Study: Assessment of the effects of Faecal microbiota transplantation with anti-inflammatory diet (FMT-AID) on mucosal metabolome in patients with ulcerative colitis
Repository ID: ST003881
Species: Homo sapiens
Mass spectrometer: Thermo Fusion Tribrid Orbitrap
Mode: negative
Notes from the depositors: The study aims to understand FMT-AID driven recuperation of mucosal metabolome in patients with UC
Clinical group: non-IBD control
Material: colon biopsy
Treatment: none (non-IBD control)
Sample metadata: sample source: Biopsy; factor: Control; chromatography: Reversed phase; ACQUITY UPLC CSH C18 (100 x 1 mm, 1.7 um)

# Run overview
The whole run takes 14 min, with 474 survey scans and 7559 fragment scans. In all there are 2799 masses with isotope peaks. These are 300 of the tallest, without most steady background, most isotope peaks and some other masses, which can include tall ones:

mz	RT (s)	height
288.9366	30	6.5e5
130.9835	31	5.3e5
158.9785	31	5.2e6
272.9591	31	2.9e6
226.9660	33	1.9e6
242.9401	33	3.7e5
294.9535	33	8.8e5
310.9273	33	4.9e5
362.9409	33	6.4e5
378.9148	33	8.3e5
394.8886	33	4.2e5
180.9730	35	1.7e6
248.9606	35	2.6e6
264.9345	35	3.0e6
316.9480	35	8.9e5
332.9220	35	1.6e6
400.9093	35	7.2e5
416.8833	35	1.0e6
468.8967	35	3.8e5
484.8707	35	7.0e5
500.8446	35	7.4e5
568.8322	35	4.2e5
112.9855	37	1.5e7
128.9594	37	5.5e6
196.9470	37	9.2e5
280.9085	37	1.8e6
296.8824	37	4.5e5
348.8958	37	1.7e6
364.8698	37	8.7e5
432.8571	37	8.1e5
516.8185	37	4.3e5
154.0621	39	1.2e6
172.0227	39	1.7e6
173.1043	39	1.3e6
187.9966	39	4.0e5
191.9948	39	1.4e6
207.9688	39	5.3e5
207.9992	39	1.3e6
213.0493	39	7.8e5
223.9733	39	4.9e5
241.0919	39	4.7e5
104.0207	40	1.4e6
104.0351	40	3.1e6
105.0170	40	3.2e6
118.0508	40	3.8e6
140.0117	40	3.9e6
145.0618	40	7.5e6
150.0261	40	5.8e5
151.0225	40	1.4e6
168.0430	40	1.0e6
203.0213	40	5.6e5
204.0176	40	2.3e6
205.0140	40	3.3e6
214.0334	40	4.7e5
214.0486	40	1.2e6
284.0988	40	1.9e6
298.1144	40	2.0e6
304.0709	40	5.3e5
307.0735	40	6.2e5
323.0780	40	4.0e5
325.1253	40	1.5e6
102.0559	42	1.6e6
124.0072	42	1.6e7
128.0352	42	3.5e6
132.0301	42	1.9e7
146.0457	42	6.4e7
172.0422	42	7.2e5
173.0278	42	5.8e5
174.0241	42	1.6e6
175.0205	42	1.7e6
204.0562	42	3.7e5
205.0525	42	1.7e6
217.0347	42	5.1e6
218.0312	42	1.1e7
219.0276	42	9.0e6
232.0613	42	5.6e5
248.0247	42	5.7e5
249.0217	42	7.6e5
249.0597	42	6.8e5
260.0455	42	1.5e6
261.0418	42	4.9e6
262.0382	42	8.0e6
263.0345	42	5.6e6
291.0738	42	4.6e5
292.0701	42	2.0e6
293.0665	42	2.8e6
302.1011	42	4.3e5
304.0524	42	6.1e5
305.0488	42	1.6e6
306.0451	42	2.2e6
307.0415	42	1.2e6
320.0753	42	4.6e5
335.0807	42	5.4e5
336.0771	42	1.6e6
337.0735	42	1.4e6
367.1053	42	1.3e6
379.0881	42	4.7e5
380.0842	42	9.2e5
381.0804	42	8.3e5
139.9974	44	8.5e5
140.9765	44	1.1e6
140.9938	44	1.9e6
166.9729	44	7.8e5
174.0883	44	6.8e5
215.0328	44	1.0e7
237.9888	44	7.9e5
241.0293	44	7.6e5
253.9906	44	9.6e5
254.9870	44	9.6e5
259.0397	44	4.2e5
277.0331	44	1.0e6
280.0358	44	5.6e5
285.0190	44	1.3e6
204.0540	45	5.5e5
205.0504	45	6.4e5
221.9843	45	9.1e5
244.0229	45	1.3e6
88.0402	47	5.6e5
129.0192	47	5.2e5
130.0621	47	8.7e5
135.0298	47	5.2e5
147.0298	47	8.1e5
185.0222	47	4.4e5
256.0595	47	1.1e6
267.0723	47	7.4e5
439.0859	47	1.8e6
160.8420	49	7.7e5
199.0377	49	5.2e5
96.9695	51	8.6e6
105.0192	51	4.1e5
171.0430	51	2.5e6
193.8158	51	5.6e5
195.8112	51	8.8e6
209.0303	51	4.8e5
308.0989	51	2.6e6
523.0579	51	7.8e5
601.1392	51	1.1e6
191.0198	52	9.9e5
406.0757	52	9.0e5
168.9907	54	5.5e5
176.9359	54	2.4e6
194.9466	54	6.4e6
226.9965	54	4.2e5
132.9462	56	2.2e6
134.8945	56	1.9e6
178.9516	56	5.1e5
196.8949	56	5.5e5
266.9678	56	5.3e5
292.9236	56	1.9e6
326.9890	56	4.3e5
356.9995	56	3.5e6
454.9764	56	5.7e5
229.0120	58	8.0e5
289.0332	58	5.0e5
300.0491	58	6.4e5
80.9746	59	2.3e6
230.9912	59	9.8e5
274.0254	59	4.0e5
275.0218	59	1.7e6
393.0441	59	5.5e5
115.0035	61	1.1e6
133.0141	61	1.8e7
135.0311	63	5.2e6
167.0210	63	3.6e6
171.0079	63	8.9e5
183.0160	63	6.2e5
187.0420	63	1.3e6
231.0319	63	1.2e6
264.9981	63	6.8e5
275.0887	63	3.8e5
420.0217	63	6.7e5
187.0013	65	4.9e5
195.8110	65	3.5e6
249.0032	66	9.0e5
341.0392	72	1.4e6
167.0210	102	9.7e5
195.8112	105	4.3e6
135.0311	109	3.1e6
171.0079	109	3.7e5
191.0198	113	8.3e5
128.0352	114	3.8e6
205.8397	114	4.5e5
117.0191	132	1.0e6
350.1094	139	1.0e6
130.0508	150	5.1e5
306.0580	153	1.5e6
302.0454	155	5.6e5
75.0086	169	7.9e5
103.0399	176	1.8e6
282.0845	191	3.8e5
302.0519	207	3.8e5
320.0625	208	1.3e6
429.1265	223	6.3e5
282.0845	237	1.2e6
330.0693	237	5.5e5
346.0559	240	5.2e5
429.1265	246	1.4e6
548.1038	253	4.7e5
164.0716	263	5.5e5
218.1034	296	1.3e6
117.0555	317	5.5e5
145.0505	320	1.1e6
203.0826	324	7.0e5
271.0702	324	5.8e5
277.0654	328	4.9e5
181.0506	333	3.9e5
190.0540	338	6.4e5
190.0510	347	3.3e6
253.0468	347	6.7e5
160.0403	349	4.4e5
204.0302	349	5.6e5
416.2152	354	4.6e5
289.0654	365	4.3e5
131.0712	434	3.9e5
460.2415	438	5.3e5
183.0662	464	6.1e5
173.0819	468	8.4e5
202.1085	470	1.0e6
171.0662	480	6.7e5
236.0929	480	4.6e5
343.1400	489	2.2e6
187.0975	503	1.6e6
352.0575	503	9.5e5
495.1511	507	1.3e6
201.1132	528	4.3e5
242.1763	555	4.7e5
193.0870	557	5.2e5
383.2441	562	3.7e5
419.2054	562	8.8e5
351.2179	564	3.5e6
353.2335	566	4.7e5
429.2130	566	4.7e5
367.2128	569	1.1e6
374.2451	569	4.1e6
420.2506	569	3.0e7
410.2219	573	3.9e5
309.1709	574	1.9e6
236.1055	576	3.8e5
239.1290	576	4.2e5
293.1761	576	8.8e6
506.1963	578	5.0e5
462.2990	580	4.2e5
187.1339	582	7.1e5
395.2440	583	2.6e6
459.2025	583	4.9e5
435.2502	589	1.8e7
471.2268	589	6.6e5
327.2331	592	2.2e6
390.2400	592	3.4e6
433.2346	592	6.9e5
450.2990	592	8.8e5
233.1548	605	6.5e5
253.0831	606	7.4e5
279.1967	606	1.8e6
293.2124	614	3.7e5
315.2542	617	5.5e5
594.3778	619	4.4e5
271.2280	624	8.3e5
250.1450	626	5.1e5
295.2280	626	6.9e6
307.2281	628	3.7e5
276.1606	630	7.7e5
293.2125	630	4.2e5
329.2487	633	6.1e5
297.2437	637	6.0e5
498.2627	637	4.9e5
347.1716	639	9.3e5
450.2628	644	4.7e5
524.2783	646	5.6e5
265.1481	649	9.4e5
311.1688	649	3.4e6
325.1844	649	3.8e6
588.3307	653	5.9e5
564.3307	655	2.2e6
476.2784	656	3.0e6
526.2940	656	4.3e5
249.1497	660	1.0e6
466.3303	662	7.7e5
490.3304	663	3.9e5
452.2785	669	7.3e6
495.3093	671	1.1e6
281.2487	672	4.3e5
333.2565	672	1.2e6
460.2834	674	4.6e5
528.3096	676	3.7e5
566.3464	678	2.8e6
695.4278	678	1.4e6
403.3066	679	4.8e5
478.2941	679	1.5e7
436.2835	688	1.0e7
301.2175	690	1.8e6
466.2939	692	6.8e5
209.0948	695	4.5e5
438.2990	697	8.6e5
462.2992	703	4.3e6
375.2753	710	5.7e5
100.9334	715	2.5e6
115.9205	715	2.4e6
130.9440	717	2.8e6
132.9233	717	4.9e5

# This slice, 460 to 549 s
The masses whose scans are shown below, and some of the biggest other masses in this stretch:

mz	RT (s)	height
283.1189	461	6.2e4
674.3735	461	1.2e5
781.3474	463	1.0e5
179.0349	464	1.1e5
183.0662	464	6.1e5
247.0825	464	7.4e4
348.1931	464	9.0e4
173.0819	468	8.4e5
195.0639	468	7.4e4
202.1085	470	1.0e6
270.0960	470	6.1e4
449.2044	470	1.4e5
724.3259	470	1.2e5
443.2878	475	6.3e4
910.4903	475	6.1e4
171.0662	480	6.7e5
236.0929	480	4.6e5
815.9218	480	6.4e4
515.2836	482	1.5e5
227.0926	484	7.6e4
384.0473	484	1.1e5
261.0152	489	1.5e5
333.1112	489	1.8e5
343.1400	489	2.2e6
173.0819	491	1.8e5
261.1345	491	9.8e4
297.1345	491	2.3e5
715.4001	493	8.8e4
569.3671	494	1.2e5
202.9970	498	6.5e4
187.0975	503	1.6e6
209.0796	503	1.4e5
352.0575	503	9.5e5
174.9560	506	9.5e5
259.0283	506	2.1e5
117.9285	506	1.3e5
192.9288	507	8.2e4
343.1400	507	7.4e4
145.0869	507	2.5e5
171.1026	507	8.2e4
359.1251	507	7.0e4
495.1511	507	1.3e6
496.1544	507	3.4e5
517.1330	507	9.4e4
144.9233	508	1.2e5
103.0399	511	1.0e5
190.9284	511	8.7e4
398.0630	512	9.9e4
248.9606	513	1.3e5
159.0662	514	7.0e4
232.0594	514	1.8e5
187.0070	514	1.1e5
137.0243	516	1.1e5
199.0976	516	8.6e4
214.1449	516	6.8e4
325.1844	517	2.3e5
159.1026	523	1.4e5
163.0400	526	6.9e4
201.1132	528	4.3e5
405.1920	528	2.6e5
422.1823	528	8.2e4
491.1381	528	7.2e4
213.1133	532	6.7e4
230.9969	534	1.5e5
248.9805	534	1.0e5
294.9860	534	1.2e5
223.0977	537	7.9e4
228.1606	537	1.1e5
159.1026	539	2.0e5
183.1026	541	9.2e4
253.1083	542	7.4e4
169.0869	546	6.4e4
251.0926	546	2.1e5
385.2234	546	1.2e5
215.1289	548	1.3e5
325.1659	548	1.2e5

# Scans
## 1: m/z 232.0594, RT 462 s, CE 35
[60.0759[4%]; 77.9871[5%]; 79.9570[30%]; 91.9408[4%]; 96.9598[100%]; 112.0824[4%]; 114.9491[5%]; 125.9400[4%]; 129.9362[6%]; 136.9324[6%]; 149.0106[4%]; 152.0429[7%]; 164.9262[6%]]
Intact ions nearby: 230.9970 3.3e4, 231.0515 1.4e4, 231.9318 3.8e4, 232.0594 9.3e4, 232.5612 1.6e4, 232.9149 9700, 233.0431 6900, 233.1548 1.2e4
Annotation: Likely inorganic or metal-containing ion.

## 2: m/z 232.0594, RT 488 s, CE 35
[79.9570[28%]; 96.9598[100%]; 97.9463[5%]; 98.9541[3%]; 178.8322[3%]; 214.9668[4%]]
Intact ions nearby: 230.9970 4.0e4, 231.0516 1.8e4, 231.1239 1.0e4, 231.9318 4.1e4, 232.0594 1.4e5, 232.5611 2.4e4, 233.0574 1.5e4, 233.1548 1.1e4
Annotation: Likely inorganic or metal-containing ion.

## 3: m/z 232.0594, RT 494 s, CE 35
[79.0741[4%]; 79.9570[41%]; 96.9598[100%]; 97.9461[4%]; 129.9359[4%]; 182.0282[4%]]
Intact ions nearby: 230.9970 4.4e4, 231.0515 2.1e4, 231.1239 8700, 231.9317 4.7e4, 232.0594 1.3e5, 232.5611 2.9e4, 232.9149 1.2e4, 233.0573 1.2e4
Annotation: Likely inorganic or metal-containing ion.

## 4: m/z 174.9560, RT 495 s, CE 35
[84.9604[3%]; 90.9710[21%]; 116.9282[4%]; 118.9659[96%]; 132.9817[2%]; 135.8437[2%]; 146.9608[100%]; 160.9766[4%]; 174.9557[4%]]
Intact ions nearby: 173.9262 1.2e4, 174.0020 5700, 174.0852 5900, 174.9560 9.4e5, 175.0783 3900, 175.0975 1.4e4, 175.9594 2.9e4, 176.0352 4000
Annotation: Probably not a sample metabolite as such: calcium adduct ion, CaC3H3O6-.

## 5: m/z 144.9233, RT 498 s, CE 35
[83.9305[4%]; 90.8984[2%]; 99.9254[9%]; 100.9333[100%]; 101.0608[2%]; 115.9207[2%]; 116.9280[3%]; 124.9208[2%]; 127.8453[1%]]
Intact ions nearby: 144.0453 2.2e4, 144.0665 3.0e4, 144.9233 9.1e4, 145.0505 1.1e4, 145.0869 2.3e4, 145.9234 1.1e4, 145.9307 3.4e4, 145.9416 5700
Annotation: Likely inorganic or metal-containing ion.

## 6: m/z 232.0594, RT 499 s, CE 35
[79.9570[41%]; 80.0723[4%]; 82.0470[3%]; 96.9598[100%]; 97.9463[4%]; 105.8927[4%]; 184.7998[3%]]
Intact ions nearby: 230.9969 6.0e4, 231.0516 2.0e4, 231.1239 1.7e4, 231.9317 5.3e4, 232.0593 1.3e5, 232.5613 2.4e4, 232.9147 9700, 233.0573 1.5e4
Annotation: Likely inorganic or metal-containing ion.

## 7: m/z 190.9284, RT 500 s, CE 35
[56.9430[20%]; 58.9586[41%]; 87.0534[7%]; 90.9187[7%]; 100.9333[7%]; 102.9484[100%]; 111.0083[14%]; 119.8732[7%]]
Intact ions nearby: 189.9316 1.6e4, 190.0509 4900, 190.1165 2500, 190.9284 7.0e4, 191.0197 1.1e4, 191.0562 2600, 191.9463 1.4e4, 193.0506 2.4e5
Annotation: Likely inorganic or metal-containing ion.

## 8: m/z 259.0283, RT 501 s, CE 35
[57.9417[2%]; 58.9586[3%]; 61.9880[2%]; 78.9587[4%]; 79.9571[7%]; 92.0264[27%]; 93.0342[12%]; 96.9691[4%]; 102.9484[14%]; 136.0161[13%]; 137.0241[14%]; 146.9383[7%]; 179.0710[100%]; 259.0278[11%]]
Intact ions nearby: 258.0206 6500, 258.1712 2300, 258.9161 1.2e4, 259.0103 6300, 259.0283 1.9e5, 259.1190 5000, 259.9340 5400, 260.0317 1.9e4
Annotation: Neutral losses: SO3 to 179.0710. [M-H]- of C10H12O6S, probably propyl 4-hydroxybenzoate sulfate, CCCOC(=O)c1ccc(OS(=O)(=O)O)cc1. Likely class: Benzene and substituted derivatives.
Chance of each structure for C10H12O6S [M-H]-: propyl 4-hydroxybenzoate sulfate, CCCOC(=O)c1ccc(OS(=O)(=O)O)cc1, p=76%; not listed, p=24%

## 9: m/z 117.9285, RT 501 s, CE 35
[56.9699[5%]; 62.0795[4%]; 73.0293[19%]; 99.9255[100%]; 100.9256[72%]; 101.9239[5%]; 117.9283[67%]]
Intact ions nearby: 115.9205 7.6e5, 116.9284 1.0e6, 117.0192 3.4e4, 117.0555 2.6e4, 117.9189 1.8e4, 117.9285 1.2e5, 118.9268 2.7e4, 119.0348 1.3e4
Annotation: Likely inorganic or metal-containing ion.

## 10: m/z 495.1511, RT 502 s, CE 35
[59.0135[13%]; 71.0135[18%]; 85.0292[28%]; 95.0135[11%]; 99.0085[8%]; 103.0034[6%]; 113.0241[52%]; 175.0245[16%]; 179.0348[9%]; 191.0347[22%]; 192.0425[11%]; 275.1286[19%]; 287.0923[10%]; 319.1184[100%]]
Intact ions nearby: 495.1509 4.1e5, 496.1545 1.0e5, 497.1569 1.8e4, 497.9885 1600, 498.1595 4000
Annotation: C23H27O12-; most likely C23H28O12 as [M-H]-. No structure assigned. Likely class: Organooxygen compounds.

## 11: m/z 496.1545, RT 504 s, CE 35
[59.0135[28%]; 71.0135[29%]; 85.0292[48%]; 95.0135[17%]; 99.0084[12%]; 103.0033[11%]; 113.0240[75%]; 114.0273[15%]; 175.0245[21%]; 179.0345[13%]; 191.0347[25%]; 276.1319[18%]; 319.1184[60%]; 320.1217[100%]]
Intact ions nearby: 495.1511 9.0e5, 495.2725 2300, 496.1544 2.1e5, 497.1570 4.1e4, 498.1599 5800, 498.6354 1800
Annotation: Neutral losses: C6H8O6 to 320.1217. The ion is C23H27O12-. Likely class: Organooxygen compounds. What was isolated is the M+1 isotope of that ion.

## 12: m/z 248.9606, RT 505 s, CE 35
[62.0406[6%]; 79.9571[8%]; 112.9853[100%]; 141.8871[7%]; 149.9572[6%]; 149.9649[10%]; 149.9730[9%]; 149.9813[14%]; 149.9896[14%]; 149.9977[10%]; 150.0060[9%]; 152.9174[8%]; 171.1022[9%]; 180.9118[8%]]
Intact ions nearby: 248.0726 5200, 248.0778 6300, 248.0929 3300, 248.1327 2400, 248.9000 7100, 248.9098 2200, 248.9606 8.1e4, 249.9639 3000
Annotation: Likely inorganic or metal-containing ion.

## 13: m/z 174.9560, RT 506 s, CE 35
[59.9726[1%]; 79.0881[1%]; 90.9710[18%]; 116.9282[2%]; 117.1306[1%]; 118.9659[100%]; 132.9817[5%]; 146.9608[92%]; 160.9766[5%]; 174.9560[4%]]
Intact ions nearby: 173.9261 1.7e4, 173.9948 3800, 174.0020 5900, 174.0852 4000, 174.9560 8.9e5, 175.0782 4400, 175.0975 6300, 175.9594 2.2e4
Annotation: Probably not a sample metabolite as such: calcium adduct ion, CaC3H3O6-.

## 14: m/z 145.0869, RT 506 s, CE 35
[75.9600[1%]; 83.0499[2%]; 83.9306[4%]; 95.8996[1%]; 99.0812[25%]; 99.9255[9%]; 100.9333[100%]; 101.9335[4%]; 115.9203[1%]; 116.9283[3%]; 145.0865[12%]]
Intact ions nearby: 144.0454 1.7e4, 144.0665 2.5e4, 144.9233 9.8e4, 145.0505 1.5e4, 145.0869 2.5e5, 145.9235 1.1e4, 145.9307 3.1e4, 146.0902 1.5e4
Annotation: Neutral losses: CH2O2 to 99.0812. Formula: undetermined. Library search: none.

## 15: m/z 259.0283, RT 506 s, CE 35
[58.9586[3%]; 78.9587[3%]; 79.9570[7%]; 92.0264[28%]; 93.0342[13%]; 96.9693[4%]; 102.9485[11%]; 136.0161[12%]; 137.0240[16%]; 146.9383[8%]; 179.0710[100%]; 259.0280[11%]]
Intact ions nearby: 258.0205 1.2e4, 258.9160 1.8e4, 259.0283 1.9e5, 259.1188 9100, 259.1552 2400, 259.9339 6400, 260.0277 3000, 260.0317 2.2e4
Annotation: Neutral losses: SO3 to 179.0710. [M-H]- of C10H12O6S, probably propyl 4-hydroxybenzoate sulfate, CCCOC(=O)c1ccc(OS(=O)(=O)O)cc1. Likely class: Benzene and substituted derivatives.
Chance of each structure for C10H12O6S [M-H]-: propyl 4-hydroxybenzoate sulfate, CCCOC(=O)c1ccc(OS(=O)(=O)O)cc1, p=76%; not listed, p=24%

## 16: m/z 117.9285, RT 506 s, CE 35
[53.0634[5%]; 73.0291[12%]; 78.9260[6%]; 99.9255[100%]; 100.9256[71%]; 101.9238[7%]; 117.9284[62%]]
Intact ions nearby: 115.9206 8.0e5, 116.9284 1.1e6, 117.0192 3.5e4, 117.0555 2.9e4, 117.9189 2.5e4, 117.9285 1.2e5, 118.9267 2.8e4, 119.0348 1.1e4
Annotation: Likely inorganic or metal-containing ion.

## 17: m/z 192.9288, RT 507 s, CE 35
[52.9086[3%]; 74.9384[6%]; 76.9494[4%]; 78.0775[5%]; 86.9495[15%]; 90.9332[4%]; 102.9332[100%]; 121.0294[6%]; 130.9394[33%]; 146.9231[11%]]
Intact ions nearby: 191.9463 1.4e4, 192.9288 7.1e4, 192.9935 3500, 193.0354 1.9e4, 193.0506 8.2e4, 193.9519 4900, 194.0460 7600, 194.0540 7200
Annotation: Likely inorganic or metal-containing ion. The spectrum may be mixed.

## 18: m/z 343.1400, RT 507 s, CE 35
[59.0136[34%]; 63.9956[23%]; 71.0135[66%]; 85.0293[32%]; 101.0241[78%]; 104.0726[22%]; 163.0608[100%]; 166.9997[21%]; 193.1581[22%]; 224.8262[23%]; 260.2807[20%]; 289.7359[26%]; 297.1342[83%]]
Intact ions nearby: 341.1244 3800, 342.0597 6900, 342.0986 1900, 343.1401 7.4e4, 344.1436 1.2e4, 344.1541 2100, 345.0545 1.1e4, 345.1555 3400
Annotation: Fragment formulas: 297.1342 C15H21O6-, 163.0608 C6H11O5-. The ion is C16H23O8-.

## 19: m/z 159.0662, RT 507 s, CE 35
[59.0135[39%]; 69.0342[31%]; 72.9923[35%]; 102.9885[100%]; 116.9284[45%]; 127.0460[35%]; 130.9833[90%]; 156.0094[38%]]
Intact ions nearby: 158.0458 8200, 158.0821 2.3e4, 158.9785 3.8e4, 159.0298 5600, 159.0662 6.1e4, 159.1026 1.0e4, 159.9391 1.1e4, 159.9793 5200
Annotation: Best ion formula, uncertain: C7H11O4-. This scan alone may not settle the call. Some main peaks are unassigned, so the spectrum may be mixed. The spectrum may be mixed.

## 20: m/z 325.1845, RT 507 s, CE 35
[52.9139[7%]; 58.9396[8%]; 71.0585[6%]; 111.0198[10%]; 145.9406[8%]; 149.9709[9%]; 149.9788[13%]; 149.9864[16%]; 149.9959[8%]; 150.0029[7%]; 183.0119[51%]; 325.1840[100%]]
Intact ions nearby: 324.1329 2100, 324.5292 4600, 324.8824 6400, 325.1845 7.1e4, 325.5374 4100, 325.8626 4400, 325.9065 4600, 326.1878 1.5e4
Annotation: Best ion formula, uncertain: C18H29O3S-. This scan alone may not settle the call.

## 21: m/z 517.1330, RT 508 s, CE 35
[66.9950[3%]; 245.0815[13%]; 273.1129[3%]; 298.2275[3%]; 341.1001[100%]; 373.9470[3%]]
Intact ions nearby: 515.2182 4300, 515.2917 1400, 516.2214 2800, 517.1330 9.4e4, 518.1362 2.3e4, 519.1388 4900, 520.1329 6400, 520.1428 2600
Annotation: Comes out with scan 10, and the two masses fit one molecule, C23H28O12, as [M-H]- there and [M+Na-2H]- here. That would make the ion C23H26NaO12-.

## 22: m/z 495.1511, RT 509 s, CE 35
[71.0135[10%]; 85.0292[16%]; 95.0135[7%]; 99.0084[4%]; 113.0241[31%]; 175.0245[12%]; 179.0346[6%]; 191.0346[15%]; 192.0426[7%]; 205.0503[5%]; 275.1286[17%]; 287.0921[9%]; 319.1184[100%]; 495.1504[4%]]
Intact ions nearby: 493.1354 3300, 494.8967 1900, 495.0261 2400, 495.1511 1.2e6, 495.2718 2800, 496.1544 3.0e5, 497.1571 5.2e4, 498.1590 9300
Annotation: C23H27O12-; most likely C23H28O12 as [M-H]-. No structure assigned. Likely class: Organooxygen compounds.

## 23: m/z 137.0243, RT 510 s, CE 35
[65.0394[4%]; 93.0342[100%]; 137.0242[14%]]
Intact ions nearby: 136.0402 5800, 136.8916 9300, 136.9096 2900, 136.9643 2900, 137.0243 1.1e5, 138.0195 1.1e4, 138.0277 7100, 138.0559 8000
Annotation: C7H5O3-; most likely C7H6O3 as [M-H]-. No structure assigned.
Chance of each structure for C7H6O3 [M-H]-: Salicylic acid, O=C(O)c1ccccc1O, p=39%; 4-Hydroxybenzoic acid, O=C(O)c1ccc(O)cc1, p=13%; 5-oxocyclohexa-1,3-diene-1-carboxylic acid, O=C1C=CC=C(C(=O)O)C1, p=4%; not listed, p=44%

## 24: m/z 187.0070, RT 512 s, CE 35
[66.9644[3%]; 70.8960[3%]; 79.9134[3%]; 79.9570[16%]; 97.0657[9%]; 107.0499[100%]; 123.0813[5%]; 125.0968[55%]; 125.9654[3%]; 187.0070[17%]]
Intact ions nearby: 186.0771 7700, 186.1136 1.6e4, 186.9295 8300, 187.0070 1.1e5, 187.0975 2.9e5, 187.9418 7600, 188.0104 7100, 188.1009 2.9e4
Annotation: C7H7O4S-; most likely C7H8O4S as [M-H]-. No structure assigned. Likely class: Organic sulfuric acids and derivatives.
Chance of each structure for C7H8O4S [M-H]-: o-cresol sulfate, Cc1ccccc1OS(=O)(=O)O, p=10%; p-Cresol sulfate, Cc1ccc(OS(=O)(=O)O)cc1, p=9%; (3-methylphenyl) hydrogen sulfate, Cc1cccc(OS(=O)(=O)O)c1, p=4%; not listed, p=77%

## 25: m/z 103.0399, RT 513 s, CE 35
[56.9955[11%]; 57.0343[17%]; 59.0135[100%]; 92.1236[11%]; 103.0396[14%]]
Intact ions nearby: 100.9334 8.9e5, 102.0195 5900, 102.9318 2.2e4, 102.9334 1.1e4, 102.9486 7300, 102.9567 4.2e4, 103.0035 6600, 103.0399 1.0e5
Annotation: The ion is C4H7O3-.

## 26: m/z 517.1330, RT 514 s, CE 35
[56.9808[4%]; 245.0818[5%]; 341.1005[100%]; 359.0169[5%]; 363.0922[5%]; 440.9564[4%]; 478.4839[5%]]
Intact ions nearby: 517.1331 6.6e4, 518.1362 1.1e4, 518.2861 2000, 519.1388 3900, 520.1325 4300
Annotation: Elutes with scan 10, and together they fit one molecule, C23H28O12, as [M-H]- there and [M+Na-2H]- here. So this ion is probably C23H26NaO12-.

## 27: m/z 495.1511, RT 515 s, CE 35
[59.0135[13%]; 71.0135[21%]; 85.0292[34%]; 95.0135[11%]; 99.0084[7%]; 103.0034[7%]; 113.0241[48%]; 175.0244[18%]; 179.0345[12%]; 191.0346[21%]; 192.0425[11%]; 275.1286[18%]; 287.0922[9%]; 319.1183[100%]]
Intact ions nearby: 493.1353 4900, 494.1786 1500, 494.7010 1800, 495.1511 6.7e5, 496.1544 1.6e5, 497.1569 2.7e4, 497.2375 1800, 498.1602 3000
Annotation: Assigned ions: 319.1183 C17H19O6-, 275.1286 C16H19O4-, 191.0346 C10H7O4-, 113.0241 C5H5O3-, 85.0292 C4H5O2-, 71.0135 C3H3O2-. C23H27O12-; most likely C23H28O12 as [M-H]-. No structure assigned. Likely class: Organooxygen compounds.

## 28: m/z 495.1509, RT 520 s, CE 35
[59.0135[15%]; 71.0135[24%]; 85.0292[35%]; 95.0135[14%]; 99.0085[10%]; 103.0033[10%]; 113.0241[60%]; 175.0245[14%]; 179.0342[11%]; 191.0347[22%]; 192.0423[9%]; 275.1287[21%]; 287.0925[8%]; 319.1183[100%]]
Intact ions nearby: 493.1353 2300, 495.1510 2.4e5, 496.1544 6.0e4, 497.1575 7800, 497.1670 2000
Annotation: C23H27O12-; most likely C23H28O12 as [M-H]-. No structure assigned. Likely class: Organooxygen compounds.

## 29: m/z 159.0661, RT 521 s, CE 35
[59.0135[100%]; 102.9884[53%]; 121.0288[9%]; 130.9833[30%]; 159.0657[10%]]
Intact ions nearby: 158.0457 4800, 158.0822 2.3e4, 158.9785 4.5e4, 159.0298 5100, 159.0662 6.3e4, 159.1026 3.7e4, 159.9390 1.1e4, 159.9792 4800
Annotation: The ion is C7H11O4-.

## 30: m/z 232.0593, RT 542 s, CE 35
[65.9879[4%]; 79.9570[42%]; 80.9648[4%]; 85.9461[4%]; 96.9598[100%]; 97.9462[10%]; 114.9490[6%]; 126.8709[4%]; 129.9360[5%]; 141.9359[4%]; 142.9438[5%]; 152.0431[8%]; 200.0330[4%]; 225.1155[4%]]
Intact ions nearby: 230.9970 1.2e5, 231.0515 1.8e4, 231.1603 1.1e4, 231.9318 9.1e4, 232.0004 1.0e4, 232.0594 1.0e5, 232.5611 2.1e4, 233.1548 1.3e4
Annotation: Likely inorganic or metal-containing ion. The spectrum may be mixed.

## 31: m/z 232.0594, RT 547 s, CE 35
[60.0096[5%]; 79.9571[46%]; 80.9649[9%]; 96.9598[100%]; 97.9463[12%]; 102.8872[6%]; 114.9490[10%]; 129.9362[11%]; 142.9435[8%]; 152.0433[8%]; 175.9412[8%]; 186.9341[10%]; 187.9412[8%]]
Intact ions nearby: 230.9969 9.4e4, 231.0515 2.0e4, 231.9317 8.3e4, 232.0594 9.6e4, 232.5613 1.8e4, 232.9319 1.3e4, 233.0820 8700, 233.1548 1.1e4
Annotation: Likely inorganic or metal-containing ion. The spectrum may be mixed.

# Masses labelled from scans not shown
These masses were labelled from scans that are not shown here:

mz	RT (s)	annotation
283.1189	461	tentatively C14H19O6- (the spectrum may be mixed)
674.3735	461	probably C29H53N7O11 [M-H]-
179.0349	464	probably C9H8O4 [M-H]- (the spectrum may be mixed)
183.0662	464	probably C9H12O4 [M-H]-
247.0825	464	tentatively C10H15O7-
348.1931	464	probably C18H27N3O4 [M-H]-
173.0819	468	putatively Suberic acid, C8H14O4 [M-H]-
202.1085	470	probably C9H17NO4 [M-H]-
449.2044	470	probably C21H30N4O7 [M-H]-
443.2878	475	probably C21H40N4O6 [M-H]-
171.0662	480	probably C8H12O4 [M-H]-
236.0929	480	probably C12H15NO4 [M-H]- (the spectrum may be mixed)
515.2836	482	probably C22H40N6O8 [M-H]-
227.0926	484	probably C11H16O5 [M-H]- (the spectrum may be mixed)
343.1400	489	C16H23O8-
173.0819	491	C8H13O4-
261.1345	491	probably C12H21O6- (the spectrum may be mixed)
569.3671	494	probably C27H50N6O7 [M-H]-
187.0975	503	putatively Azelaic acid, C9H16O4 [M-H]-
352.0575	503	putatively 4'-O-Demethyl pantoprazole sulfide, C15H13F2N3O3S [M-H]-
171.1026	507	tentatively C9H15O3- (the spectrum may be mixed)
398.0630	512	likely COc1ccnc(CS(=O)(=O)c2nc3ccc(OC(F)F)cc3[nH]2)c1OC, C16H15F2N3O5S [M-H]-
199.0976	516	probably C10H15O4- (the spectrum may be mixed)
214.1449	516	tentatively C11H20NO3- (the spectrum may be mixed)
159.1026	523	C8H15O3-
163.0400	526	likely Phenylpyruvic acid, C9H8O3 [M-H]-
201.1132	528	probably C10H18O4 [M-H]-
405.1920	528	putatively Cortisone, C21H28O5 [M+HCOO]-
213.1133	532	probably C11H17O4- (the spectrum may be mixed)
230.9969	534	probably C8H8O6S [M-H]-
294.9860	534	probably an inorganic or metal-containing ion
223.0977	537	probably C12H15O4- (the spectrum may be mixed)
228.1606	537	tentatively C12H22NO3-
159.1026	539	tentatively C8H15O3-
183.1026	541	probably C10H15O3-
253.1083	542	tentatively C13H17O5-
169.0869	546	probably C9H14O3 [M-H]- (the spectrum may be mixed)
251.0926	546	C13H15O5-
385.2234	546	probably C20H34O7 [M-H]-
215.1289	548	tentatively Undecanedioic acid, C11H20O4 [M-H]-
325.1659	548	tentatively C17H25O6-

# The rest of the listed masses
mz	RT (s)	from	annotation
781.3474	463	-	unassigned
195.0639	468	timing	probably [M+Na-2H]- of the molecule that gives 173.0819 (putatively Suberic acid)
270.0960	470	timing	probably [M-H+HCOONa]- of the molecule that gives 202.1085 (C9H17NO4)
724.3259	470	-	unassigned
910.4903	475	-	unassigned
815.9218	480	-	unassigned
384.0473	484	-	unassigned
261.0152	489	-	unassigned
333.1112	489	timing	probably [M+Cl]- of the molecule that gives 343.1400 (C15H22O6)
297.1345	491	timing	probably [M-H]- of the molecule that gives 343.1400 (C15H22O6)
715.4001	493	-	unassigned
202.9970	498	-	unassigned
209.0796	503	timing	probably [M+Na-2H]- of the molecule that gives 187.0975 (putatively Azelaic acid)
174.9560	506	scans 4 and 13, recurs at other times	probably a calcium adduct ion (perhaps background, or a peak's tail)
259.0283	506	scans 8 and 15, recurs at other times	likely propyl 4-hydroxybenzoate sulfate, C10H12O6S [M-H]- (perhaps background, or a peak's tail)
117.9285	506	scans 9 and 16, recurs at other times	probably an inorganic or metal-containing ion (perhaps background, or a peak's tail)
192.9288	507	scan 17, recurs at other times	probably an inorganic or metal-containing ion (perhaps background, or a peak's tail)
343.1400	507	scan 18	C16H23O8-
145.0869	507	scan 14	unassigned
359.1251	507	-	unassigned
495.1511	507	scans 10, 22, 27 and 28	probably C23H28O12 [M-H]-
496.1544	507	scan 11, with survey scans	probably an isotope peak of 495.1511
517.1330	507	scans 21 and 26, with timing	probably [M+Na-2H]- of the molecule that gives 495.1511 (C23H28O12)
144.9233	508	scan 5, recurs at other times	probably an inorganic or metal-containing ion (perhaps background, or a peak's tail)
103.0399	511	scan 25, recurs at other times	C4H7O3- (perhaps background, or a peak's tail)
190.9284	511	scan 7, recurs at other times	probably an inorganic or metal-containing ion (perhaps background, or a peak's tail)
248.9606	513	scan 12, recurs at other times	probably an inorganic or metal-containing ion (perhaps background, or a peak's tail)
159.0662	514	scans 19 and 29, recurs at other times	tentatively C7H11O4- (the spectrum may be mixed) (perhaps background, or a peak's tail)
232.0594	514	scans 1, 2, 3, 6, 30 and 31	probably an inorganic or metal-containing ion
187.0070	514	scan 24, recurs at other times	probably C7H8O4S [M-H]- (perhaps background, or a peak's tail)
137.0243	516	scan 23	probably C7H6O3 [M-H]-
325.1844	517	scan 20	tentatively C18H29O3S-
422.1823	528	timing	probably [M+NO3]- of the molecule that gives 405.1920 (putatively Cortisone)
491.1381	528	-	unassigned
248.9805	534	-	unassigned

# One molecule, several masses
- At 468 s, 2 masses probably come from one molecule, putatively Suberic acid (C8H14O4): 173.0819 [M-H]- and 195.0639 [M+Na-2H]-.
- At 470 s, 2 masses probably come from one molecule, C9H17NO4: 202.1085 [M-H]- and 270.0960 [M-H+HCOONa]-.
- At 489 s, 3 masses probably come from one molecule, C15H22O6: 343.1400 [M+HCOO]-, 297.1345 [M-H]- and 333.1112 [M+Cl]-.
- At 503 s, 2 masses probably come from one molecule, putatively Azelaic acid (C9H16O4): 187.0975 [M-H]- and 209.0796 [M+Na-2H]-.
- At 507 s, 2 masses probably come from one molecule, C23H28O12: 495.1511 [M-H]- and 517.1330 [M+Na-2H]-.
- At 528 s, 2 masses probably come from one molecule, putatively Cortisone (C21H28O5): 405.1920 [M+HCOO]- and 422.1823 [M+NO3]-.